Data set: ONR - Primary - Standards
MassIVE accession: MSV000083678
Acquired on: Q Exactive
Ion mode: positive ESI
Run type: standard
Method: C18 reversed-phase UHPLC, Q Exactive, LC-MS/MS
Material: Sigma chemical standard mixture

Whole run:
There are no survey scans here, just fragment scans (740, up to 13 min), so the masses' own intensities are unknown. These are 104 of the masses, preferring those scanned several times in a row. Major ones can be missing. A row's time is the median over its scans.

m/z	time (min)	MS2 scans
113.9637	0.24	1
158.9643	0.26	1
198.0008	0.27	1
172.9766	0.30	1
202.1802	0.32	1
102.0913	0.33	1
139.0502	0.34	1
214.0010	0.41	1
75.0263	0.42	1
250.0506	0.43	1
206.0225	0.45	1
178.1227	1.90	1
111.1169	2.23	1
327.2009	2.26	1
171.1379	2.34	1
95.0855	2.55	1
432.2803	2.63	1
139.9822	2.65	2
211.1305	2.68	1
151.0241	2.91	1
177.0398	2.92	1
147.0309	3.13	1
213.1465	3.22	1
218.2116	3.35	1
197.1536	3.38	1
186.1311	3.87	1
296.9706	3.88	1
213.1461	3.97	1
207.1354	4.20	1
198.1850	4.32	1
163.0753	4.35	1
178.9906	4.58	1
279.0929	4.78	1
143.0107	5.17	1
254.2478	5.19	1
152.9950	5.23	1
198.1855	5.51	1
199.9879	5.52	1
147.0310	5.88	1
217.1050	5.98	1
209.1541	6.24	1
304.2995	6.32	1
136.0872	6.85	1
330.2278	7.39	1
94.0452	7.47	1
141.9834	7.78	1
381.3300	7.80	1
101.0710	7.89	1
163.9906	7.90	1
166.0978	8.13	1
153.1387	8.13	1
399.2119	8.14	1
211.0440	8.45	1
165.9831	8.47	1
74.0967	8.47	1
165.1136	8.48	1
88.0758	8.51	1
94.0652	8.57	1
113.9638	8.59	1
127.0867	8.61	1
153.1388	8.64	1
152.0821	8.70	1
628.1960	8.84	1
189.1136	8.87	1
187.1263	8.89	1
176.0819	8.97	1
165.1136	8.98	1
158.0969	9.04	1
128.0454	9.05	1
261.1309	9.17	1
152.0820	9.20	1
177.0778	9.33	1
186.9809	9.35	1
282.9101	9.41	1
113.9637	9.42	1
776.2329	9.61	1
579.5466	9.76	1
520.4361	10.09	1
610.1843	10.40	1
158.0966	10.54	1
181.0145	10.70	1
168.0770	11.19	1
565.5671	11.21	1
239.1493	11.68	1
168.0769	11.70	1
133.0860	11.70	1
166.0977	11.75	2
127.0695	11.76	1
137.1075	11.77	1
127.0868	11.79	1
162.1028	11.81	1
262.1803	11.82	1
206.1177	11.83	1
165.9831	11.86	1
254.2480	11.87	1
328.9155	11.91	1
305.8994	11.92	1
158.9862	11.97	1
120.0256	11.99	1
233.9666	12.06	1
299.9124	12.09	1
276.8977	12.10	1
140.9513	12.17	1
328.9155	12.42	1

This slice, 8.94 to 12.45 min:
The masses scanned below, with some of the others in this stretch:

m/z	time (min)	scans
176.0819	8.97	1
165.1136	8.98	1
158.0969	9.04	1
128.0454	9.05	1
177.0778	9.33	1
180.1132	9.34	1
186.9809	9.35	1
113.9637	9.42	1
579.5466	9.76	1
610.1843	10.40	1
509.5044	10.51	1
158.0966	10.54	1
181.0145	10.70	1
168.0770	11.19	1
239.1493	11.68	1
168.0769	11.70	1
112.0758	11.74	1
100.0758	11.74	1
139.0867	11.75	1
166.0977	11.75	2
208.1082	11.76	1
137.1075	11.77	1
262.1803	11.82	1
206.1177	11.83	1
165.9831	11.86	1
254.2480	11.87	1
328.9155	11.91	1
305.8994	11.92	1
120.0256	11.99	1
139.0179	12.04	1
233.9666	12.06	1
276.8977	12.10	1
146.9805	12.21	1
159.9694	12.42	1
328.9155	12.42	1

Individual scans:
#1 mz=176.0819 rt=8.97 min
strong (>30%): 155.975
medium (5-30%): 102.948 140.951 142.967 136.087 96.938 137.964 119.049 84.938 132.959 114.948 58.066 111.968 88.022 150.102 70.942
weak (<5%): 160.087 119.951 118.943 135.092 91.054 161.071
The ion is C9H10N3O+. A better scan would help confirm this. Some main peaks are unassigned, so the spectrum may be mixed.

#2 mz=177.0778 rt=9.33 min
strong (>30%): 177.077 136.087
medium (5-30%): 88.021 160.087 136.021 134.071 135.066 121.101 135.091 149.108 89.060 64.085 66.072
Losses from the precursor: HNCO to 134.071.

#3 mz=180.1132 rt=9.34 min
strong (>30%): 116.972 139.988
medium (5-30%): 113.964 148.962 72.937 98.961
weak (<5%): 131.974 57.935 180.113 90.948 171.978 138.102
Tentative composition C9H14N3O+. This spectrum alone may not be enough to confirm it. Some main peaks are unassigned, so the spectrum may be mixed.

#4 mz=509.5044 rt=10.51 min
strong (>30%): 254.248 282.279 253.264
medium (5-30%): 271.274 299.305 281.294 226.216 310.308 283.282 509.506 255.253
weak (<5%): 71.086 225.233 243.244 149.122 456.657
Assigned product ions: 299.305 C18H39N2O+, 282.279 C18H36NO+, 281.294 C18H37N2+, 271.274 C16H35N2O+, 254.248 C16H32NO+, 253.264 C16H33N2+. Likely N-[2-(tetradecanoylamino)ethyl]hexadecanamide, CCCCCCCCCCCCCCCC(=O)NCCNC(=O)CCCCCCCCCCCCC or a close isomer (C32H64N2O2, [M+H]+). Confidence 0.78.

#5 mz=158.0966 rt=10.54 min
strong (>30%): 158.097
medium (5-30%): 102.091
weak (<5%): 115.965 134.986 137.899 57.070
Tentative composition C11H12N+.

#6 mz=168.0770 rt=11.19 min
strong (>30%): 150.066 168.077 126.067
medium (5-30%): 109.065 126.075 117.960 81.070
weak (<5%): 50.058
Likely formula C7H9N3O2 ([M+H]+, ion C7H10N3O2+). Confidence 0.94.

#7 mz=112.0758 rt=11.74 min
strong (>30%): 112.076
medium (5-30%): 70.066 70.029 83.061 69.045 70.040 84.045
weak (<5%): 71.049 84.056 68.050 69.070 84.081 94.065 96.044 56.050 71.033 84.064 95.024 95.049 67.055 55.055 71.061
Fragment formulas: 84.045 C4H6NO+, 71.049 C4H7O+, 70.066 C4H8N+, 70.029 C3H4NO+, 69.070 C5H9+, 68.050 C4H6N+. Likely formula C6H9NO ([M+H]+, ion C6H10NO+). Confidence 0.96.
Candidates for C6H9NO [M+H]+, with the chance of each: N-Vinyl-2-pyrrolidone, C=CN1CCCC1=O, p=8% | 2-methyl-3,5-dihydro-2H-pyridin-4-one, CC1CC(=O)CC=N1, p=5% | Cc1nc(C)c(C)o1, p=4% | 4-[(E)-prop-1-enyl]azetidin-2-one, CC=CC1CC(=O)N1, p=3% | not listed, p=80%

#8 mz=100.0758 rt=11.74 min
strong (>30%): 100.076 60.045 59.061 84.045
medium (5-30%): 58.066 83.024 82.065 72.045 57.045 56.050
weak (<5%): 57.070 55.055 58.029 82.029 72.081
Assigned ions: 84.045 C4H6NO+, 82.065 C5H8N+, 72.045 C3H6NO+, 60.045 C2H6NO+, 58.066 C3H8N+, 56.050 C3H6N+. Likely formula C5H9NO ([M+H]+, ion C5H10NO+). Confidence 0.86.
Candidates for C5H9NO [M+H]+, with the chance of each: N-[(Z)-prop-1-enyl]acetamide, CC=CNC(C)=O, p=7% | N-prop-1-en-2-ylacetamide, C=C(C)NC(C)=O, p=5% | not listed, p=88%

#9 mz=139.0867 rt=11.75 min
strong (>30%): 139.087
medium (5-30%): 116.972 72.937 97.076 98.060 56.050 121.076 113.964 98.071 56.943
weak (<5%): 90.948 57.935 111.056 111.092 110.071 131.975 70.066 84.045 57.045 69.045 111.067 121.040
Peaks explained: 121.076 C7H9N2+, 111.092 C6H11N2+, 111.056 C5H7N2O+, 98.060 C5H8NO+, 97.076 C5H9N2+, 56.050 C3H6N+. Tentative composition C7H11N2O+.

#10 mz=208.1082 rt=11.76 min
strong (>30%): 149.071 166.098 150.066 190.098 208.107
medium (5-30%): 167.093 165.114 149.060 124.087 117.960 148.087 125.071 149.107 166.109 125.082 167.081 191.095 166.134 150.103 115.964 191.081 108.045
Peaks explained: 190.098 C10H12N3O+, 166.098 C8H12N3O+, 150.066 C7H8N3O+, 149.071 C8H9N2O+. Likely formula C10H13N3O2 ([M+H]+, ion C10H14N3O2+). Confidence 0.82.

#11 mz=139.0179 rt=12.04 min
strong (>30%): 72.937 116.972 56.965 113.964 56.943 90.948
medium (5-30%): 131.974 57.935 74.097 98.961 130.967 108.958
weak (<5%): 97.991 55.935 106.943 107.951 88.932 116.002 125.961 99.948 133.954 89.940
Reads as inorganic or metal-containing ion. Confidence 0.80.

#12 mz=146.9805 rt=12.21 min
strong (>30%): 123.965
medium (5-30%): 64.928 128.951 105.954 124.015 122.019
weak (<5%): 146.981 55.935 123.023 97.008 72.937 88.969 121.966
Reads as inorganic or metal-containing ion. Confidence 0.80.

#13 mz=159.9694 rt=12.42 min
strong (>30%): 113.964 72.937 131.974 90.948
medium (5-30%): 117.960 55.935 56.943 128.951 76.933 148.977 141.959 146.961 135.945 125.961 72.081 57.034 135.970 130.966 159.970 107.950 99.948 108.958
Reads as inorganic or metal-containing ion. Confidence 0.80.

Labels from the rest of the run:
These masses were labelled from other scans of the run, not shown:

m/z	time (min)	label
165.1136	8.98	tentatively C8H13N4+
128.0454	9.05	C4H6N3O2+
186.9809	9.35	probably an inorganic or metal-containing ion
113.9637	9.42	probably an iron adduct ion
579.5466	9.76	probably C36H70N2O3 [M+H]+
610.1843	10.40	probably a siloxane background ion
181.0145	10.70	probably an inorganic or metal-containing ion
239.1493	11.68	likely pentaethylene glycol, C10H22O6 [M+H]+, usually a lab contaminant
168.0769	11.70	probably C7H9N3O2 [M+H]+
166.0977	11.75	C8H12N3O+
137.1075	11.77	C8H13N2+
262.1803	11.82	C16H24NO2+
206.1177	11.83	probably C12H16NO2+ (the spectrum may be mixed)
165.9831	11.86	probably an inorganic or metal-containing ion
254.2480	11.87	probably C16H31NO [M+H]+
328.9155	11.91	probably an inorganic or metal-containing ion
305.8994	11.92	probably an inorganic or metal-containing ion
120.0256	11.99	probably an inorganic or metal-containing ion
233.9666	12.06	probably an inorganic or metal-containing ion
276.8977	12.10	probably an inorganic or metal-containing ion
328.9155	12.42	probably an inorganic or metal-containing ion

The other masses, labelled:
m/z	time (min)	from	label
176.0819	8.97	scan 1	probably C9H10N3O+ (the spectrum may be mixed)
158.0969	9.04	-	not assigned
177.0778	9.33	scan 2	not assigned
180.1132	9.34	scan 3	tentatively C9H14N3O+ (the spectrum may be mixed)
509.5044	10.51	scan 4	likely N-[2-(tetradecanoylamino)ethyl]hexadecanamide or an isomer, C32H64N2O2 [M+H]+, usually a lab contaminant
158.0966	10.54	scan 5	tentatively C11H12N+
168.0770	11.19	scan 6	probably C7H9N3O2 [M+H]+
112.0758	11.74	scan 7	probably C6H9NO [M+H]+
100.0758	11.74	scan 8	probably C5H9NO [M+H]+
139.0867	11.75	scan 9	tentatively C7H11N2O+
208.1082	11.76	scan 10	probably C10H13N3O2 [M+H]+
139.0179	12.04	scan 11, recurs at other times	probably an inorganic or metal-containing ion (perhaps background, or a peak's tail)
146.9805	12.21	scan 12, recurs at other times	probably an inorganic or metal-containing ion (perhaps background, or a peak's tail)
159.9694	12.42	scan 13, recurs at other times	probably an inorganic or metal-containing ion (perhaps background, or a peak's tail)